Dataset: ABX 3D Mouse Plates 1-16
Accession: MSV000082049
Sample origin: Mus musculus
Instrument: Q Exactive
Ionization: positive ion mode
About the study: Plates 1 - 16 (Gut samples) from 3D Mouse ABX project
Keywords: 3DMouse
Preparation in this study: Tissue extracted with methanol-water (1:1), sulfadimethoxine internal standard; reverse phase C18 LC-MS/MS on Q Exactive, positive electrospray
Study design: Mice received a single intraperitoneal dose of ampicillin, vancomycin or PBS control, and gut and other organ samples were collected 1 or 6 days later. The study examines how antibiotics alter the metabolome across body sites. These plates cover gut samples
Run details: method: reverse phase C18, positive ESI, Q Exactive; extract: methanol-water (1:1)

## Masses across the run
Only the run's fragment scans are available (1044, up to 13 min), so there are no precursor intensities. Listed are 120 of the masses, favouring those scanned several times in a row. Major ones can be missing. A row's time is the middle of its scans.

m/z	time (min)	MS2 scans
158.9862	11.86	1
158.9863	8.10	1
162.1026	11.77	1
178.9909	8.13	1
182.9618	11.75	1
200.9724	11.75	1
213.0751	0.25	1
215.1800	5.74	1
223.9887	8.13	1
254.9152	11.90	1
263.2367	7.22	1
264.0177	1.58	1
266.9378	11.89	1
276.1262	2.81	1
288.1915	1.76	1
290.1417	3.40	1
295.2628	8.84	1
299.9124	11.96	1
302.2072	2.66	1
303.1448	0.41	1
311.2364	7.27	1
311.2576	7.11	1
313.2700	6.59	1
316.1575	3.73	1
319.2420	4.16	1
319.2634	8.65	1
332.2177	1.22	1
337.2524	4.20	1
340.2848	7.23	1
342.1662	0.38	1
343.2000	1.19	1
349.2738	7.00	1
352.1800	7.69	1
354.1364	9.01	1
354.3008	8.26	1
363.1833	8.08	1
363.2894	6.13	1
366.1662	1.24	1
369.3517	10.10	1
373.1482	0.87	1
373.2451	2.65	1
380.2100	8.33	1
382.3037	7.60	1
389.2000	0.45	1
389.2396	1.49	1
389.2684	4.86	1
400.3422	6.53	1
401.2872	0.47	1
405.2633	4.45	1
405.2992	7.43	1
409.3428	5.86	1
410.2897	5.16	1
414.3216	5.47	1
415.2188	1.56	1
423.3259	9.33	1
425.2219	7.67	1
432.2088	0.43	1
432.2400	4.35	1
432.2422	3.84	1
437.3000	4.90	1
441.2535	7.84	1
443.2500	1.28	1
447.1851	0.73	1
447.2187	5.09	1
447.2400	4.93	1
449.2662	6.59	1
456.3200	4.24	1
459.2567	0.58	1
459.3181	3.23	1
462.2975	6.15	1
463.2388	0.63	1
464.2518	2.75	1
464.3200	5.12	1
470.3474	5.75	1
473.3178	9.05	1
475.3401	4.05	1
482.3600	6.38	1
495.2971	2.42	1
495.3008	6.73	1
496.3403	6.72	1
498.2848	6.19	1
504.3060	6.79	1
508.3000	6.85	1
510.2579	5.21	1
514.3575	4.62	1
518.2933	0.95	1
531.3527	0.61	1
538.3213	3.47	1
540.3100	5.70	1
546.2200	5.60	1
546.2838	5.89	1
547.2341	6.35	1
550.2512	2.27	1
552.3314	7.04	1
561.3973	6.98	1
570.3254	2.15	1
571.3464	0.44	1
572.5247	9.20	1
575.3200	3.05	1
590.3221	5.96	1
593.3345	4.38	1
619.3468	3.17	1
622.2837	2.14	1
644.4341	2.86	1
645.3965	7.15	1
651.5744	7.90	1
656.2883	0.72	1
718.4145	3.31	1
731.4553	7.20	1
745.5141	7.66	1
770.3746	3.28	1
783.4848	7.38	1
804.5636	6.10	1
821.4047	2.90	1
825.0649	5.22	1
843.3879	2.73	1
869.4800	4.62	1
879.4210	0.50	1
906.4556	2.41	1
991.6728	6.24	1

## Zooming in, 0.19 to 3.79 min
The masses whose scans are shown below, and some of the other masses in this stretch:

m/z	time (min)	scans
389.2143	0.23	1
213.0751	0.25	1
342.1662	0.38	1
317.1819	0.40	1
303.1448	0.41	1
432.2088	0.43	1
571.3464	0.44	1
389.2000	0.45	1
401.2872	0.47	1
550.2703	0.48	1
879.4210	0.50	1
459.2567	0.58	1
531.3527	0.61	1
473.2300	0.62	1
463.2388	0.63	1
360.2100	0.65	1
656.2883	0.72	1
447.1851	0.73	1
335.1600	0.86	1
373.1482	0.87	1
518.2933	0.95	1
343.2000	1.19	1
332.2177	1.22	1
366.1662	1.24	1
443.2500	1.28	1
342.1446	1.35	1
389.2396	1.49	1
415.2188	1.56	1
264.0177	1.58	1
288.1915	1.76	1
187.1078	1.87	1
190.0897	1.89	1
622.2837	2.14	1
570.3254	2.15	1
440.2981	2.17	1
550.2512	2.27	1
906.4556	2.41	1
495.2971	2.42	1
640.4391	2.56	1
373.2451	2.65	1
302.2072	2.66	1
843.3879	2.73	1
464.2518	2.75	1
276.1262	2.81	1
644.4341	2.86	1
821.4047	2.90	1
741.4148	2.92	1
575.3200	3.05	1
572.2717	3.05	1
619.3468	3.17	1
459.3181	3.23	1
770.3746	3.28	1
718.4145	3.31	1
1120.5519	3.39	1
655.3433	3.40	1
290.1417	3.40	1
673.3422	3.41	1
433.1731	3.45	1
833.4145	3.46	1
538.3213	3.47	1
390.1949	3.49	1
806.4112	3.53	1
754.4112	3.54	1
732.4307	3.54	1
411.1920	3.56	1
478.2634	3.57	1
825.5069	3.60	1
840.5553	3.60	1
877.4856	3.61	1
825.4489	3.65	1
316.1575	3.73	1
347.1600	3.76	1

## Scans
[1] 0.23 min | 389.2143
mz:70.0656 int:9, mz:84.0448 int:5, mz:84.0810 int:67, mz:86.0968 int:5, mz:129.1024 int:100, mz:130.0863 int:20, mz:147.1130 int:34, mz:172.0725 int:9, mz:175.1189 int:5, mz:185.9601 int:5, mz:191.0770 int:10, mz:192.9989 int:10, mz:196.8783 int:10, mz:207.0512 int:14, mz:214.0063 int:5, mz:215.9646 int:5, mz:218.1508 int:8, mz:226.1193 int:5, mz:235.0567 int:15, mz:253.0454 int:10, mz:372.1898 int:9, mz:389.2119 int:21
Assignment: Likely formula C15H28N6O6 ([M+H]+, ion C15H29N6O6+). (p = 0.97).
Peaks: m/z 70.0656 C4H8N+ | m/z 84.0448 C4H6NO+ | m/z 84.0810 C5H10N+ | m/z 86.0968 C5H12N+ | m/z 129.1024 C6H13N2O+ | m/z 130.0863 C6H12NO2+ | m/z 147.1130 C6H15N2O2+ | m/z 172.0725 C6H10N3O3+ | m/z 175.1189 C6H15N4O2+ | m/z 191.0770 C5H11N4O4+ | m/z 207.0512 C8H7N4O3+ | m/z 218.1508 C9H20N3O3+ | m/z 226.1193 C10H16N3O3+ | m/z 389.2119 precursor

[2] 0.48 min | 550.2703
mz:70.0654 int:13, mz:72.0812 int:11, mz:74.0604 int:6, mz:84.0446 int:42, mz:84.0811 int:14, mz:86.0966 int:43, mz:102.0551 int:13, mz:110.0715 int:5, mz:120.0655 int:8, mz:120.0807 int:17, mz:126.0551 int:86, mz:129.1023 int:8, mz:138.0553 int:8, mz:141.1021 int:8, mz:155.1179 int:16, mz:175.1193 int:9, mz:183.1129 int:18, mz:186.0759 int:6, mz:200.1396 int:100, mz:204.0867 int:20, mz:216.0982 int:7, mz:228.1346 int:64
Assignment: Likely formula C22H39N5O11 ([M+H]+, ion C22H40N5O11+). (p = 0.98).
Candidates for C22H39N5O11 [M+H]+, with the chance of each: CCC(C)C(NC(=O)C(N)CC(=O)NC1OC(CO)C(O)C(O)C1NC(C)=O)C(=O)NC(C(=O)O)C(C)O (in silico), p=0.08 | CCC(C)C(NC(=O)C(N)CC(N)=O)C(=O)NC(C(=O)O)C(C)OC1OC(CO)C(O)C(O)C1NC(C)=O (in silico), p=0.03 | not listed, p=0.89
Peaks: m/z 70.0654 C4H8N+ | m/z 72.0812 C4H10N+ | m/z 74.0604 C3H8NO+ | m/z 84.0446 C4H6NO+ | m/z 84.0811 C5H10N+ | m/z 86.0966 C5H12N+ | m/z 102.0551 C4H8NO2+ | m/z 110.0715 C5H8N3+ | m/z 120.0655 C4H10NO3+ | m/z 120.0807 C8H10N+ | m/z 126.0551 C6H8NO2+ | m/z 129.1023 C6H13N2O+ | m/z 138.0553 C7H8NO2+ | m/z 141.1021 C7H13N2O+ | m/z 155.1179 C8H15N2O+ | m/z 175.1193 C6H15N4O2+ | m/z 183.1129 C9H15N2O2+ | m/z 186.0759 C8H12NO4+ | m/z 200.1396 C9H18N3O2+ | m/z 204.0867 C8H14NO5+ | m/z 216.0982 C8H14N3O4+ | m/z 228.1346 C10H18N3O3+

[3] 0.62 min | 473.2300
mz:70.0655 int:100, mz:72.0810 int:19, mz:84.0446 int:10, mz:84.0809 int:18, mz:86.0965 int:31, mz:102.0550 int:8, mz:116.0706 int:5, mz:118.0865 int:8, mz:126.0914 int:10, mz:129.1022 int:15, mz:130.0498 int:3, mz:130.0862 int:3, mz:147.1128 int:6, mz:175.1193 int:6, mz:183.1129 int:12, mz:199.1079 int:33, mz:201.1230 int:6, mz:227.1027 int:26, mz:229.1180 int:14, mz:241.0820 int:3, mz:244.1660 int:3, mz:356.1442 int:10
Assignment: Fragments with one fitting formula: 147.1128 C6H15N2O2+, 129.1022 C6H13N2O+, 126.0914 C7H12NO+, 118.0865 C5H12NO2+, 102.0550 C4H8NO2+, 86.0965 C5H12N+, 84.0809 C5H10N+, 84.0446 C4H6NO+, 72.0810 C4H10N+, 70.0655 C4H8N+. Often a marker: 86.0965 (leucine or isoleucine immonium), 84.0809 (lysine or pipecolate immonium), 70.0655 (proline immonium); isomers are possible.

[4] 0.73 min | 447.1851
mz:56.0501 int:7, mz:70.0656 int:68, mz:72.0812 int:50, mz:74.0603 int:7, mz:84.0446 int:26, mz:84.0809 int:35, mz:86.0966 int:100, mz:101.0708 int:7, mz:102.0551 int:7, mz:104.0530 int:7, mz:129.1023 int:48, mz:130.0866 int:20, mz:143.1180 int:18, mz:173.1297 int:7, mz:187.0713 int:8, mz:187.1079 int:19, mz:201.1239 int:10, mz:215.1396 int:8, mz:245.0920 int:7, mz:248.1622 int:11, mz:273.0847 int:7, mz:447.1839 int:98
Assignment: Likely formula C19H28N4O7 ([M+Na]+, ion C19H28N4NaO7+). Another ion of the same compound would help confirm this. (p = 0.92).
Peaks: m/z 56.0501 C3H6N+ | m/z 70.0656 C4H8N+ | m/z 72.0812 C4H10N+ | m/z 74.0603 C3H8NO+ | m/z 84.0446 C4H6NO+ | m/z 84.0809 C5H10N+ | m/z 86.0966 C5H12N+ | m/z 101.0708 C4H9N2O+ | m/z 102.0551 C4H8NO2+ | m/z 129.1023 C6H13N2O+ | m/z 130.0866 C6H12NO2+ | m/z 143.1180 C7H15N2O+ | m/z 187.0713 C7H11N2O4+ | m/z 187.1079 C8H15N2O3+ | m/z 201.1239 C9H17N2O3+ | m/z 215.1396 C10H19N2O3+ | m/z 245.0920 C13H13N2O3+ | m/z 248.1622 C13H23NNaO2+ | m/z 273.0847 C12H14N2NaO4+ | m/z 447.1839 precursor

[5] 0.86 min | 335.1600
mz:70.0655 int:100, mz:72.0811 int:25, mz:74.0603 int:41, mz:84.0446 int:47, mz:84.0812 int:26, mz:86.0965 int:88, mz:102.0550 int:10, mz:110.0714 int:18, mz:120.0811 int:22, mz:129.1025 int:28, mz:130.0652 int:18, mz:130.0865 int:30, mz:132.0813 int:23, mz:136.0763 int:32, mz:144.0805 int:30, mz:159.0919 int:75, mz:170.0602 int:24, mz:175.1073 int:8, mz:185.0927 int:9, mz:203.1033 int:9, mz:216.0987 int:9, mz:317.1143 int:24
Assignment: Ion formula probably C17H23N2O5+. (p = 0.54).
Peaks: m/z 70.0655 C4H8N+ | m/z 72.0811 C4H10N+ | m/z 74.0603 C3H8NO+ | m/z 84.0446 C4H6NO+ | m/z 84.0812 C5H10N+ | m/z 86.0965 C5H12N+ | m/z 102.0550 C4H8NO2+ | m/z 120.0811 C8H10N+ | m/z 129.1025 C6H13N2O+ | m/z 130.0652 C9H8N+ | m/z 130.0865 C6H12NO2+ | m/z 132.0813 C9H10N+ | m/z 136.0763 C8H10NO+ | m/z 144.0805 C10H10N+ | m/z 159.0919 C10H11N2+ | m/z 170.0602 C11H8NO+ | m/z 175.1073 C7H15N2O3+ | m/z 185.0927 C8H13N2O3+ | m/z 203.1033 C8H15N2O4+

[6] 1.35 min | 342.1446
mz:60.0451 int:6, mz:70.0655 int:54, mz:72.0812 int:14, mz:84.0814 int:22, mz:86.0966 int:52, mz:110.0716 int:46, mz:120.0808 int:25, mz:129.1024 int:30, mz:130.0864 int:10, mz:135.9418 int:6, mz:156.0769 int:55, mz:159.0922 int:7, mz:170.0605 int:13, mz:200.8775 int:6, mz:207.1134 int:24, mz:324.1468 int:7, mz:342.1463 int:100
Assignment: Ion formula probably C18H20N3O4+. Possibly formed in the source. (p = 0.89).
Peaks: m/z 60.0451 C2H6NO+ | m/z 70.0655 C4H8N+ | m/z 72.0812 C4H10N+ | m/z 84.0814 C5H10N+ | m/z 86.0966 C5H12N+ | m/z 110.0716 C5H8N3+ | m/z 120.0808 C8H10N+ | m/z 129.1024 C6H13N2O+ | m/z 130.0864 C6H12NO2+ | m/z 156.0769 C6H10N3O2+ | m/z 159.0922 C10H11N2+ | m/z 170.0605 C11H8NO+ | m/z 207.1134 C11H15N2O2+ | m/z 342.1463 precursor

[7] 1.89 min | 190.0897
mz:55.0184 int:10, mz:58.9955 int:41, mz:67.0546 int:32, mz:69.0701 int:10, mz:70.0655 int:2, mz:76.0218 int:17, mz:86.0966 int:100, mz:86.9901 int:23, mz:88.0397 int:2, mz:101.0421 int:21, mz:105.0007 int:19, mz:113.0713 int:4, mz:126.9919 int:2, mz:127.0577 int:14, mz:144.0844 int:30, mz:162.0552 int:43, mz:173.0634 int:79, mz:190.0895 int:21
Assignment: Likely formula C8H15NO2S ([M+H]+, ion C8H16NO2S+). (p = 0.99). Class: Carboxylic acids and derivatives.
Candidates for C8H15NO2S [M+H]+, with the chance of each: 2-(2-methylpropyl)-1,3-thiazolidine-4-carboxylic acid, CC(C)CC1NC(C(=O)O)CS1, p=0.35 | 2-butyl-1,3-thiazolidine-4-carboxylic acid, CCCCC1NC(C(=O)O)CS1, p=0.17 | 2-butan-2-yl-1,3-thiazolidine-4-carboxylic acid, CCC(C)C1NC(C(=O)O)CS1, p=0.03 | not listed, p=0.45
Peaks: m/z 55.0184 C3H3O+ | m/z 58.9955 C2H3S+ | m/z 67.0546 C5H7+ | m/z 69.0701 C5H9+ | m/z 76.0218 C2H6NS+ | m/z 86.0966 C5H12N+ | m/z 86.9901 C3H3OS+ | m/z 101.0421 C5H9S+ (C3H7NO2 lost) | m/z 105.0007 C3H5O2S+ (C5H11N lost) | m/z 127.0577 C7H11S+ (CH5NO2 lost) | m/z 144.0844 C7H14NS+ (CH2O2 lost) | m/z 173.0634 C8H13O2S+ (NH3 lost) | m/z 190.0895 precursor

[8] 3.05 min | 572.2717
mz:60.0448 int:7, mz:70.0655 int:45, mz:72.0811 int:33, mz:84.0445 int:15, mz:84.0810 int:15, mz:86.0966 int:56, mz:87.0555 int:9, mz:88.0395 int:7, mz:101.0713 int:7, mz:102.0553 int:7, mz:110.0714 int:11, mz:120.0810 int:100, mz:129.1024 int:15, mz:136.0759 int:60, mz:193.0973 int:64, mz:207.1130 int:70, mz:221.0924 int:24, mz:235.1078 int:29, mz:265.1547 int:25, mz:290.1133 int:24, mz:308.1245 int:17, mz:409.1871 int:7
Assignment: Likely formula C28H37N5O8 ([M+H]+, ion C28H38N5O8+). (p = 0.98).
Candidates for C28H37N5O8 [M+H]+, with the chance of each: CC(C)C(NC(=O)C(Cc1ccccc1)NC(=O)C(CO)NC(=O)C(Cc1ccc(O)cc1)NC(=O)CN)C(=O)O (in silico), p=0.21 | not listed, p=0.79
Peaks: m/z 60.0448 C2H6NO+ | m/z 70.0655 C4H8N+ | m/z 72.0811 C4H10N+ | m/z 84.0445 C4H6NO+ | m/z 84.0810 C5H10N+ | m/z 86.0966 C5H12N+ | m/z 87.0555 C3H7N2O+ | m/z 88.0395 C3H6NO2+ | m/z 101.0713 C4H9N2O+ | m/z 102.0553 C4H8NO2+ | m/z 110.0714 C5H8N3+ | m/z 120.0810 C8H10N+ | m/z 129.1024 C6H13N2O+ | m/z 136.0759 C8H10NO+ | m/z 193.0973 C10H13N2O2+ | m/z 207.1130 C11H15N2O2+ | m/z 221.0924 C11H13N2O3+ | m/z 235.1078 C12H15N2O3+ | m/z 265.1547 C14H21N2O3+ | m/z 290.1133 C14H16N3O4+ | m/z 308.1245 C14H18N3O5+

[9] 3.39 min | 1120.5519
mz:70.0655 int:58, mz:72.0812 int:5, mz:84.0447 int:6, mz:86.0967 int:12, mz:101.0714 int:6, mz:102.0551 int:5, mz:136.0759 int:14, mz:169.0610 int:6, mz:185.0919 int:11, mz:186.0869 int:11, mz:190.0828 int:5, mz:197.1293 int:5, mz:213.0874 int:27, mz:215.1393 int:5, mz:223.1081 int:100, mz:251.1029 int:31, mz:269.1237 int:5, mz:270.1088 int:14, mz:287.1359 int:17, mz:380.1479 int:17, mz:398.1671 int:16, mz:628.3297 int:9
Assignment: Fragments with one fitting formula: 169.0610 C7H9N2O3+, 136.0759 C8H10NO+, 102.0551 C4H8NO2+, 101.0714 C4H9N2O+, 86.0967 C5H12N+, 84.0447 C4H6NO+, 72.0812 C4H10N+, 70.0655 C4H8N+. Often a marker: 70.0655 (proline immonium); isomers are possible.

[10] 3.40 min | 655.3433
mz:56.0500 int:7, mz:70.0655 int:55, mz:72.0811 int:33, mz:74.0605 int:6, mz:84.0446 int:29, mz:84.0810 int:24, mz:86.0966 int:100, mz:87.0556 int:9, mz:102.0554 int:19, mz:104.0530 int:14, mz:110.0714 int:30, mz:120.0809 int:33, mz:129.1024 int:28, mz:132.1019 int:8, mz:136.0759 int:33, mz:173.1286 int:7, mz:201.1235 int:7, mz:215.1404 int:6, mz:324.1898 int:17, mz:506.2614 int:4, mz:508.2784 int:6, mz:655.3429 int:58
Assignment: Likely formula C31H48N6O8 ([M+Na]+, ion C31H48N6NaO8+). Another ion of the same compound would help confirm this. (p = 0.86).
Peaks: m/z 56.0500 C3H6N+ | m/z 70.0655 C4H8N+ | m/z 72.0811 C4H10N+ | m/z 74.0605 C3H8NO+ | m/z 84.0446 C4H6NO+ | m/z 84.0810 C5H10N+ | m/z 86.0966 C5H12N+ | m/z 87.0556 C3H7N2O+ | m/z 102.0554 C4H8NO2+ | m/z 110.0714 C5H8N3+ | m/z 120.0809 C8H10N+ | m/z 129.1024 C6H13N2O+ | m/z 132.1019 C6H14NO2+ | m/z 136.0759 C8H10NO+ | m/z 173.1286 C8H17N2O2+ | m/z 201.1235 C9H17N2O3+ | m/z 215.1404 C13H20NaO+ | m/z 324.1898 C14H27N3NaO4+ | m/z 655.3429 precursor

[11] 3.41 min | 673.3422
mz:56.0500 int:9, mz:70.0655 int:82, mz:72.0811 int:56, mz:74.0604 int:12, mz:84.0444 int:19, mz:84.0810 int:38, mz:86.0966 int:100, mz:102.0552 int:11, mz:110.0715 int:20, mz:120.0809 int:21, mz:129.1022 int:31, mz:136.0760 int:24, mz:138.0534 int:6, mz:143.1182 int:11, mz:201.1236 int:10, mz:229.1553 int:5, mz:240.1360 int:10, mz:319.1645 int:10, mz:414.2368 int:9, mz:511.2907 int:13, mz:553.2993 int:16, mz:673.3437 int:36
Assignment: Ion formula probably C32H50N4NaO10+. (p = 0.71).
Peaks: m/z 56.0500 C3H6N+ | m/z 70.0655 C4H8N+ | m/z 72.0811 C4H10N+ | m/z 74.0604 C3H8NO+ | m/z 84.0444 C4H6NO+ | m/z 84.0810 C5H10N+ | m/z 86.0966 C5H12N+ | m/z 102.0552 C4H8NO2+ | m/z 110.0715 C5H8N3+ | m/z 120.0809 C8H10N+ | m/z 129.1022 C6H13N2O+ | m/z 136.0760 C8H10NO+ | m/z 138.0534 C5H9NNaO2+ | m/z 143.1182 C7H15N2O+ | m/z 201.1236 C9H17N2O3+ | m/z 229.1553 C11H21N2O3+ | m/z 240.1360 C14H19NNaO+ | m/z 319.1645 C17H23N2O4+ | m/z 414.2368 C21H33N3NaO4+ | m/z 673.3437 precursor

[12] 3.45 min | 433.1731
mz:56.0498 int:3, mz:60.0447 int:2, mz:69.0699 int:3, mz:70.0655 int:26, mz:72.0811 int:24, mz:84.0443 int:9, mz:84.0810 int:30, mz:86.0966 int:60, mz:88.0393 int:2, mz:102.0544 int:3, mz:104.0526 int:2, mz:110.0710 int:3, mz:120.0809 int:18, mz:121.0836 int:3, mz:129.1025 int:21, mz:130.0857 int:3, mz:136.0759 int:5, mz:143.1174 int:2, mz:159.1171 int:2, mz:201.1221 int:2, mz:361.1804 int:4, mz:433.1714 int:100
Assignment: Ion formula probably C23H26N2NaO5+. (p = 0.70).
Peaks: m/z 56.0498 C3H6N+ | m/z 69.0699 C5H9+ | m/z 70.0655 C4H8N+ | m/z 72.0811 C4H10N+ | m/z 84.0443 C4H6NO+ | m/z 84.0810 C5H10N+ | m/z 86.0966 C5H12N+ | m/z 102.0544 C4H8NO2+ | m/z 120.0809 C8H10N+ | m/z 129.1025 C6H13N2O+ | m/z 130.0857 C6H12NO2+ | m/z 136.0759 C8H10NO+ | m/z 201.1221 C7H18N2NaO3+ | m/z 433.1714 precursor

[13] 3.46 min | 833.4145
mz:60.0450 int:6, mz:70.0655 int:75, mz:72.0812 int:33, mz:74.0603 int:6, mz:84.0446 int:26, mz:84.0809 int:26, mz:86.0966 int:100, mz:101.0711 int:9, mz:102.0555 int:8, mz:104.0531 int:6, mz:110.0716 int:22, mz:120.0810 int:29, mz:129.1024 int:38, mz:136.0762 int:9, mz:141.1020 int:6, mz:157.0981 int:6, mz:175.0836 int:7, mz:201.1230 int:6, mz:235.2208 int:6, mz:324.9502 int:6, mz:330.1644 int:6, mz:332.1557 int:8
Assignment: Fragments with one fitting formula: 141.1020 C7H13N2O+, 136.0762 C8H10NO+, 129.1024 C6H13N2O+, 120.0810 C8H10N+, 110.0716 C5H8N3+, 102.0555 C4H8NO2+, 101.0711 C4H9N2O+, 86.0966 C5H12N+, 84.0809 C5H10N+, 84.0446 C4H6NO+, 74.0603 C3H8NO+, 72.0812 C4H10N+, 70.0655 C4H8N+, 60.0450 C2H6NO+. Often a marker: 120.0810 (phenylalanine immonium), 110.0716 (histidine immonium), 86.0966 (leucine or isoleucine immonium); isomers are possible.

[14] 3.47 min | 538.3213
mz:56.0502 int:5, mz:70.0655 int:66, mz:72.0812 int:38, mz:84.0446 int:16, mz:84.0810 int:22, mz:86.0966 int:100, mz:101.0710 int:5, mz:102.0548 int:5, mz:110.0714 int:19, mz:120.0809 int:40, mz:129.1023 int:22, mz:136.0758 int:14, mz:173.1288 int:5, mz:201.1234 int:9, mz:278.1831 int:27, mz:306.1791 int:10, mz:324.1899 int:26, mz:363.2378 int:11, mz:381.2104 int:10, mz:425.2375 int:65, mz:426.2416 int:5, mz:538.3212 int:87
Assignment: Likely formula C24H45N5O7 ([M+Na]+, ion C24H45N5NaO7+). (p = 0.74).
Peaks: m/z 56.0502 C3H6N+ | m/z 70.0655 C4H8N+ | m/z 72.0812 C4H10N+ | m/z 84.0446 C4H6NO+ | m/z 84.0810 C5H10N+ | m/z 86.0966 C5H12N+ | m/z 101.0710 C4H9N2O+ | m/z 102.0548 C4H8NO2+ | m/z 110.0714 C5H8N3+ | m/z 120.0809 C8H10N+ | m/z 129.1023 C6H13N2O+ | m/z 136.0758 C8H10NO+ | m/z 173.1288 C8H17N2O2+ | m/z 201.1234 C9H17N2O3+ | m/z 278.1831 C10H24N5O4+ | m/z 306.1791 C14H25N3NaO3+ | m/z 324.1899 C14H27N3NaO4+ | m/z 381.2104 C16H30N4NaO5+ | m/z 425.2375 C18H34N4NaO6+ | m/z 538.3212 precursor

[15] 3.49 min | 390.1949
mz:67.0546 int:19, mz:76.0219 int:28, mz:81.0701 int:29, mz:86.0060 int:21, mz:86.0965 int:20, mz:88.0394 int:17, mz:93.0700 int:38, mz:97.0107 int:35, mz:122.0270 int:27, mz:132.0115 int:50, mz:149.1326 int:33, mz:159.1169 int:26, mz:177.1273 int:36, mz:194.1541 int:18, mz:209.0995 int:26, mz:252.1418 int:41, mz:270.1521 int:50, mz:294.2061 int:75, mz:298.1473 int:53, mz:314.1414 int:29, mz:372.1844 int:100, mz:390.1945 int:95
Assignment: Ion formula probably C18H32NO6S+. (p = 0.66).
Peaks: m/z 67.0546 C5H7+ | m/z 76.0219 C2H6NS+ | m/z 81.0701 C6H9+ | m/z 86.0060 C3H4NS+ | m/z 86.0965 C5H12N+ | m/z 88.0394 C3H6NO2+ | m/z 93.0700 C7H9+ | m/z 97.0107 C5H5S+ | m/z 122.0270 C3H8NO2S+ | m/z 132.0115 C4H6NO2S+ | m/z 149.1326 C11H17+ | m/z 159.1169 C12H15+ | m/z 177.1273 C12H17O+ | m/z 194.1541 C12H20NO+ | m/z 209.0995 C12H17OS+ | m/z 252.1418 C14H22NOS+ | m/z 270.1521 C14H24NO2S+ | m/z 294.2061 C17H28NO3+ (CH4O3S lost) | m/z 298.1473 C15H24NO3S+ (C3H8O3 lost) | m/z 314.1414 C15H24NO4S+ (C3H8O2 lost) | m/z 372.1844 C18H30NO5S+ (H2O lost) | m/z 390.1945 precursor

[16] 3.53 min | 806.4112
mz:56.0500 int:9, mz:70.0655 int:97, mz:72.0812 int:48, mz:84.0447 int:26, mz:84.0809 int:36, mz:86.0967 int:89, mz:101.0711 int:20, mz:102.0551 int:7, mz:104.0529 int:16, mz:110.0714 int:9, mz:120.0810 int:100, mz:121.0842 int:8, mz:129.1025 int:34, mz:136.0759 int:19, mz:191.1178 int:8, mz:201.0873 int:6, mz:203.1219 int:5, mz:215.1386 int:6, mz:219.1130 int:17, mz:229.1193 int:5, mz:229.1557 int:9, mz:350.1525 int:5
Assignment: Fragments with one fitting formula: 136.0759 C8H10NO+, 129.1025 C6H13N2O+, 120.0810 C8H10N+, 110.0714 C5H8N3+, 102.0551 C4H8NO2+, 101.0711 C4H9N2O+, 86.0967 C5H12N+, 84.0809 C5H10N+, 84.0447 C4H6NO+, 72.0812 C4H10N+, 70.0655 C4H8N+, 56.0500 C3H6N+. Often a marker: 136.0759 (tyrosine immonium), 120.0810 (phenylalanine immonium), 86.0967 (leucine or isoleucine immonium); isomers are possible.

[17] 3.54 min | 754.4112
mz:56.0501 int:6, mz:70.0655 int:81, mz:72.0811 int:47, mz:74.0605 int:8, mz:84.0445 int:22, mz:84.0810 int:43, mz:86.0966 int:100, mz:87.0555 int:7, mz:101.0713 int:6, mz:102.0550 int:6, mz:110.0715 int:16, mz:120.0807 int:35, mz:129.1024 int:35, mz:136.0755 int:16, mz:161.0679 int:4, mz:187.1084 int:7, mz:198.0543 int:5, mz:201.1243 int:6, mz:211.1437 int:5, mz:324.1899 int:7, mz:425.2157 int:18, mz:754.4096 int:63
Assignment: Likely formula C36H57N7O9 ([M+Na]+, ion C36H57N7NaO9+). Another ion of the same compound would help confirm this. (p = 0.86).
Peaks: m/z 56.0501 C3H6N+ | m/z 70.0655 C4H8N+ | m/z 72.0811 C4H10N+ | m/z 74.0605 C3H8NO+ | m/z 84.0445 C4H6NO+ | m/z 84.0810 C5H10N+ | m/z 86.0966 C5H12N+ | m/z 87.0555 C3H7N2O+ | m/z 101.0713 C4H9N2O+ | m/z 102.0550 C4H8NO2+ | m/z 110.0715 C5H8N3+ | m/z 120.0807 C8H10N+ | m/z 129.1024 C6H13N2O+ | m/z 136.0755 C8H10NO+ | m/z 187.1084 C8H15N2O3+ | m/z 198.0543 C12H8NO2+ | m/z 211.1437 C11H19N2O2+ | m/z 754.4096 precursor

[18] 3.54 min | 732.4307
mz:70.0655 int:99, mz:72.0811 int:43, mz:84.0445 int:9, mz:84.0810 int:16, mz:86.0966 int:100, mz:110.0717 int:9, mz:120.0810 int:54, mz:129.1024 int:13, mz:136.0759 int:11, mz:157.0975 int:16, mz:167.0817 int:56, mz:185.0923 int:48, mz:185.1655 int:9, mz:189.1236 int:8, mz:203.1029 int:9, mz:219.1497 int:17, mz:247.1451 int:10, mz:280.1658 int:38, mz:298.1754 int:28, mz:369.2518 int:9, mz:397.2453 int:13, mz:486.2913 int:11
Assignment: Elutes with scan 17, and the two masses fit one molecule, C36H57N7O9, as [M+Na]+ there and [M+H]+ here. That would make the ion C36H58N7O9+.
Peaks: m/z 70.0655 C4H8N+ | m/z 72.0811 C4H10N+ | m/z 84.0445 C4H6NO+ | m/z 84.0810 C5H10N+ | m/z 86.0966 C5H12N+ | m/z 110.0717 C5H8N3+ | m/z 120.0810 C8H10N+ | m/z 129.1024 C6H13N2O+ | m/z 136.0759 C8H10NO+ | m/z 157.0975 C7H13N2O2+ | m/z 167.0817 C8H11N2O2+ | m/z 185.0923 C8H13N2O3+ | m/z 185.1655 C10H21N2O+ | m/z 189.1236 C8H17N2O3+ | m/z 203.1029 C8H15N2O4+ | m/z 219.1497 C13H19N2O+ | m/z 247.1451 C14H19N2O2+ | m/z 280.1658 C14H22N3O3+ | m/z 486.2913 C22H40N5O7+

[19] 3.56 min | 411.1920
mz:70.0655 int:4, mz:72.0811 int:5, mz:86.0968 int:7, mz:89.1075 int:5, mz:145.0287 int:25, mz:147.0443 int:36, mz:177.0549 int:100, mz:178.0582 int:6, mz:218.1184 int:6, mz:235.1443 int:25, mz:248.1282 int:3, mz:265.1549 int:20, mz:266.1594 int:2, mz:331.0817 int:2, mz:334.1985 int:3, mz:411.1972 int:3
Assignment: Likely COc1cc(C=CC(=O)NCCCCNC(=O)C=Cc2ccc(O)cc2)ccc1O (C23H26N2O5, [M+H]+). (p = 0.72). Class: Cinnamic acids and derivatives.
Candidates for C23H26N2O5 [M+H]+, with the chance of each: COc1cc(C=CC(=O)NCCCCNC(=O)C=Cc2ccc(O)cc2)ccc1O, p=0.72 | Coumaroyl feruloylputrescine, COc1cc(C=CC(=O)N(CCCCN)C(=O)C=Cc2ccc(O)cc2)ccc1O, p=0.04 | not listed, p=0.24
Peaks: m/z 72.0811 C4H10N+ | m/z 86.0968 C5H12N+ | m/z 89.1075 C4H13N2+ | m/z 145.0287 C9H5O2+ | m/z 147.0443 C9H7O2+ coumaroyl acylium | m/z 177.0549 C10H9O3+ feruloyl acylium | m/z 218.1184 C13H16NO2+ from *CCCCNC(=O)C=Cc1ccc(O)cc1 | m/z 235.1443 C13H19N2O2+ from *NCCCCNC(=O)C=Cc1ccc(O)cc1 | m/z 265.1549 C14H21N2O3+

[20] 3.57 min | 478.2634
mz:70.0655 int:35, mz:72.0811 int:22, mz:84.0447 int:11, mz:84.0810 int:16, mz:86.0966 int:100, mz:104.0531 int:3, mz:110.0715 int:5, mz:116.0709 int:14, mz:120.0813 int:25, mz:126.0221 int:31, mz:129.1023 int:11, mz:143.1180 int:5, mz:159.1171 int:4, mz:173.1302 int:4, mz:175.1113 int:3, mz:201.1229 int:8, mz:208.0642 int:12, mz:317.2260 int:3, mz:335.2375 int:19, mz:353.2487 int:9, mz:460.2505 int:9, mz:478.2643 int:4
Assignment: Ion formula C26H40NO5S+; adduct and structure open. This scan alone may not settle the call. (p = 0.94).
Peaks: m/z 70.0655 C4H8N+ | m/z 72.0811 C4H10N+ | m/z 84.0447 C4H6NO+ | m/z 84.0810 C5H10N+ | m/z 86.0966 C5H12N+ | m/z 116.0709 C5H10NO2+ | m/z 120.0813 C8H10N+ | m/z 126.0221 C2H8NO3S+ | m/z 208.0642 C7H14NO4S+ | m/z 335.2375 C24H31O+ | m/z 353.2487 C24H33O2+ | m/z 460.2505 C26H38NO4S+ (H2O lost) | m/z 478.2643 precursor

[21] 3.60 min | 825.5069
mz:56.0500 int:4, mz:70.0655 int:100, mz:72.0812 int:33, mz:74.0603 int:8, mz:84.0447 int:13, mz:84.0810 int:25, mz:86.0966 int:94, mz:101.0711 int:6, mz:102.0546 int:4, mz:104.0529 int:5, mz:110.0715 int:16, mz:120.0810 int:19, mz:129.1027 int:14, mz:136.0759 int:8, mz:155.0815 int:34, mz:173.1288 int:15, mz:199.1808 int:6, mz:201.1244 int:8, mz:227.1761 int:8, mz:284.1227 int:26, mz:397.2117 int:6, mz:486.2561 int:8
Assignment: Ion formula probably C39H69N8O11+. This scan alone may not settle the call. (p = 0.75).
Peaks: m/z 70.0655 C4H8N+ | m/z 72.0812 C4H10N+ | m/z 74.0603 C3H8NO+ | m/z 84.0447 C4H6NO+ | m/z 84.0810 C5H10N+ | m/z 86.0966 C5H12N+ | m/z 101.0711 C4H9N2O+ | m/z 102.0546 C4H8NO2+ | m/z 110.0715 C5H8N3+ | m/z 120.0810 C8H10N+ | m/z 129.1027 C6H13N2O+ | m/z 136.0759 C8H10NO+ | m/z 155.0815 C7H11N2O2+ | m/z 173.1288 C8H17N2O2+ | m/z 199.1808 C11H23N2O+ | m/z 201.1244 C9H17N2O3+ | m/z 227.1761 C12H23N2O2+ | m/z 397.2117 C23H29N2O4+ | m/z 486.2561 C21H36N5O8+

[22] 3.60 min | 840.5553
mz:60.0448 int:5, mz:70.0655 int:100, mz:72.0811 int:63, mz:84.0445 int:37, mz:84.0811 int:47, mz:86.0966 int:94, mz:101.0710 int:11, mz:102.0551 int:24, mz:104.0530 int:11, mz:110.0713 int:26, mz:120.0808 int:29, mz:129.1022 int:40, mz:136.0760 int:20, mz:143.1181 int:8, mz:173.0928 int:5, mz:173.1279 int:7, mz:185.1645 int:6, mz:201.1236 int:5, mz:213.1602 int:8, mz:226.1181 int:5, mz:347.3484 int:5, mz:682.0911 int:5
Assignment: Likely formula C40H73N9O10 ([M+H]+, ion C40H74N9O10+). This scan alone may not settle the call. (p = 0.75).
Peaks: m/z 60.0448 C2H6NO+ | m/z 70.0655 C4H8N+ | m/z 72.0811 C4H10N+ | m/z 84.0445 C4H6NO+ | m/z 84.0811 C5H10N+ | m/z 86.0966 C5H12N+ | m/z 101.0710 C4H9N2O+ | m/z 102.0551 C4H8NO2+ | m/z 110.0713 C5H8N3+ | m/z 120.0808 C8H10N+ | m/z 129.1022 C6H13N2O+ | m/z 136.0760 C8H10NO+ | m/z 143.1181 C7H15N2O+ | m/z 173.0928 C7H13N2O3+ | m/z 173.1279 C8H17N2O2+ | m/z 185.1645 C10H21N2O+ | m/z 201.1236 C9H17N2O3+ | m/z 213.1602 C11H21N2O2+ | m/z 226.1181 C10H16N3O3+

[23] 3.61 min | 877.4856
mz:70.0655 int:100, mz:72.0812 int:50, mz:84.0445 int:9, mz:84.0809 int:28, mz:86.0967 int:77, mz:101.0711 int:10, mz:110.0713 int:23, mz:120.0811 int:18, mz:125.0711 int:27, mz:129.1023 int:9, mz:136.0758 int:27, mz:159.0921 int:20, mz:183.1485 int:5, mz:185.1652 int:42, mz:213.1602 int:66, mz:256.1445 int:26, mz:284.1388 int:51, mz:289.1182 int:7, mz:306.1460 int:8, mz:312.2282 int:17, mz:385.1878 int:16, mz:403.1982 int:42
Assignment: [M+H]+ of C45H64N8O10; probably Spinorphin, CC(C)CC(N)C(=O)NC(C(=O)NC(C(=O)NC(Cc1ccc(O)cc1)C(=O)N1CCCC1C(=O)NC(Cc1c[nH]c2ccccc12)C(=O)NC(C(=O)O)C(C)O)C(C)C)C(C)C or a near isomer. (p = 0.71).
Peaks: m/z 70.0655 C4H8N+ | m/z 72.0812 C4H10N+ | m/z 84.0445 C4H6NO+ | m/z 84.0809 C5H10N+ | m/z 86.0967 C5H12N+ | m/z 101.0711 C4H9N2O+ | m/z 110.0713 C5H8N3+ | m/z 120.0811 C8H10N+ | m/z 125.0711 C6H9N2O+ | m/z 129.1023 C6H13N2O+ | m/z 136.0758 C8H10NO+ | m/z 159.0921 C10H11N2+ | m/z 183.1485 C10H19N2O+ | m/z 185.1652 C10H21N2O+ | m/z 213.1602 C11H21N2O2+ | m/z 256.1445 C15H18N3O+ | m/z 284.1388 C16H18N3O2+ | m/z 289.1182 C15H17N2O4+ | m/z 312.2282 C16H30N3O3+

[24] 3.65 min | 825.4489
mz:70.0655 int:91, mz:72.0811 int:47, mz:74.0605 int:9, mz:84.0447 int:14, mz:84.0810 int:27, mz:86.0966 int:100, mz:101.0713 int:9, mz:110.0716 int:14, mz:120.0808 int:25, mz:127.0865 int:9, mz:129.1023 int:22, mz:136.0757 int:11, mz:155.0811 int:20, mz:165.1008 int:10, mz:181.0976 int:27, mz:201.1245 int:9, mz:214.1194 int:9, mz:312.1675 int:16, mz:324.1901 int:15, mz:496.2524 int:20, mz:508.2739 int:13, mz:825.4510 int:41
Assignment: Ion formula probably C41H61N8O10+. This scan alone may not settle the call. (p = 0.74).
Peaks: m/z 70.0655 C4H8N+ | m/z 72.0811 C4H10N+ | m/z 74.0605 C3H8NO+ | m/z 84.0447 C4H6NO+ | m/z 84.0810 C5H10N+ | m/z 86.0966 C5H12N+ | m/z 101.0713 C4H9N2O+ | m/z 110.0716 C5H8N3+ | m/z 120.0808 C8H10N+ | m/z 127.0865 C6H11N2O+ | m/z 129.1023 C6H13N2O+ | m/z 136.0757 C8H10NO+ | m/z 155.0811 C7H11N2O2+ | m/z 181.0976 C9H13N2O2+ | m/z 201.1245 C9H17N2O3+ | m/z 214.1194 C9H16N3O3+ | m/z 312.1675 C13H22N5O4+ | m/z 496.2524 C21H34N7O7+ | m/z 508.2739 C19H38N7O9+ | m/z 825.4510 precursor

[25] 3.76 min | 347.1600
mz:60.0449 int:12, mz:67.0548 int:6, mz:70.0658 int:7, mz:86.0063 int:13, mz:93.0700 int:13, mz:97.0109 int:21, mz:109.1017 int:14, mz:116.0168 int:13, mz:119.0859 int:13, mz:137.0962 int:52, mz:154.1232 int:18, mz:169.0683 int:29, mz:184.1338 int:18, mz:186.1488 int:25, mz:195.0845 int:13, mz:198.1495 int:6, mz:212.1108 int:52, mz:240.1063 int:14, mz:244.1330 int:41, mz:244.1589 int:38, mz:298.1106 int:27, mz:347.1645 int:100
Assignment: Fragments with one fitting formula: 154.1232 C9H16NO+, 137.0962 C9H13O+, 119.0859 C9H11+, 109.1017 C8H13+, 93.0700 C7H9+, 70.0658 C4H8N+, 67.0548 C5H7+, 60.0449 C2H6NO+.

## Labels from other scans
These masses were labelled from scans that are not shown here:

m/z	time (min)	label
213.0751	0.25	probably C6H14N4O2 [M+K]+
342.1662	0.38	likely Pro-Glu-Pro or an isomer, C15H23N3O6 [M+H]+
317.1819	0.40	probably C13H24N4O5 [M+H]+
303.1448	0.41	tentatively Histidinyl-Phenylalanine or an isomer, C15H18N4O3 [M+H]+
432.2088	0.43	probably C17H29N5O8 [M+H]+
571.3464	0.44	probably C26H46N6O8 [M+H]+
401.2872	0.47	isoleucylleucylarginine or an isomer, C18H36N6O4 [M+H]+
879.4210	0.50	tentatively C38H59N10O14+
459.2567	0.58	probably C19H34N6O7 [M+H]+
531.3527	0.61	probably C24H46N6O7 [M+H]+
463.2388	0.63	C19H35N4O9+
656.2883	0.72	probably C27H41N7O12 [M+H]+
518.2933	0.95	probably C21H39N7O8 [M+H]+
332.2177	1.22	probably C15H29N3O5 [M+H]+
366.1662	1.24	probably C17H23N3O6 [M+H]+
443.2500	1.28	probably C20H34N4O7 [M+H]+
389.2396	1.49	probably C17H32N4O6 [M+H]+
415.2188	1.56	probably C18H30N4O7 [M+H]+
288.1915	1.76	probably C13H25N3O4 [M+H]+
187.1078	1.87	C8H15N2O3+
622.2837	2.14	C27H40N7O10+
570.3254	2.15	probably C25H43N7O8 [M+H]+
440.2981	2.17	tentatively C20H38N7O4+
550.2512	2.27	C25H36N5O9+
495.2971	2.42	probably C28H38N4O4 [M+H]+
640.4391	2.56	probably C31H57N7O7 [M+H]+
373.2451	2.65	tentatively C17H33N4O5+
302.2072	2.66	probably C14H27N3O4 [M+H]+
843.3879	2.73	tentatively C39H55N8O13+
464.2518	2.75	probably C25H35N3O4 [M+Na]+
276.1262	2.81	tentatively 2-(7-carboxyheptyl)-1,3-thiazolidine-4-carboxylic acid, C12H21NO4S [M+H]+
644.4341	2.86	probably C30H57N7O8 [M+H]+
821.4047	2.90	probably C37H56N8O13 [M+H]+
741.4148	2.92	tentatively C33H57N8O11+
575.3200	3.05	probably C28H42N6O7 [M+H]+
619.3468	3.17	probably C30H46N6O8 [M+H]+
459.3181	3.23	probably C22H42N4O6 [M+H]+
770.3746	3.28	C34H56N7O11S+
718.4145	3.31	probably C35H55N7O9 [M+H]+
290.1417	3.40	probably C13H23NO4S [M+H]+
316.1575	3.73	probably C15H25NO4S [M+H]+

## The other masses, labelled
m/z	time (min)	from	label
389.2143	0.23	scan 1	probably C15H28N6O6 [M+H]+
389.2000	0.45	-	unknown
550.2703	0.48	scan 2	probably C22H39N5O11 [M+H]+
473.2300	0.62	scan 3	unknown
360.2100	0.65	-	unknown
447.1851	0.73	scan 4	probably C19H28N4O7 [M+Na]+
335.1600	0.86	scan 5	tentatively C17H23N2O5+
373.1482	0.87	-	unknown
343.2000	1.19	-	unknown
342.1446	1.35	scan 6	tentatively C18H20N3O4+
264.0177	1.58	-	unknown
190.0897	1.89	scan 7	probably C8H15NO2S [M+H]+
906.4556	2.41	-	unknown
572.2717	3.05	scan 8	probably C28H37N5O8 [M+H]+
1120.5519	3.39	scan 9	unknown
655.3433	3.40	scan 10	probably C31H48N6O8 [M+Na]+
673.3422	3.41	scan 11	tentatively C32H50N4NaO10+
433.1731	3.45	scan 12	tentatively C23H26N2NaO5+
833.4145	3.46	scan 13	unknown
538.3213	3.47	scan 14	probably C24H45N5O7 [M+Na]+
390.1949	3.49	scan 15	tentatively C18H32NO6S+
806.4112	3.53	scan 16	unknown
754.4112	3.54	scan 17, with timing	probably [M+Na]+ of the molecule that gives 732.4307 (C36H57N7O9)
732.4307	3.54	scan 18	probably C36H57N7O9 [M+H]+
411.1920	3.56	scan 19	likely COc1cc(C=CC(=O)NCCCCNC(=O)C=Cc2ccc(O)cc2)ccc1O, C23H26N2O5 [M+H]+
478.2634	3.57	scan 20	probably C26H40NO5S+
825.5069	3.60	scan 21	tentatively C39H69N8O11+
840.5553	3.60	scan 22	probably C40H73N9O10 [M+H]+
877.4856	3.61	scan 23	likely Spinorphin or an isomer, C45H64N8O10 [M+H]+
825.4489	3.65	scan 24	tentatively C41H61N8O10+
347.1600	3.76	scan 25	unknown

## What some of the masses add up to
- At 3.54 min, 2 masses probably come from one molecule, C36H57N7O9: 732.4307 [M+H]+ and 754.4112 [M+Na]+.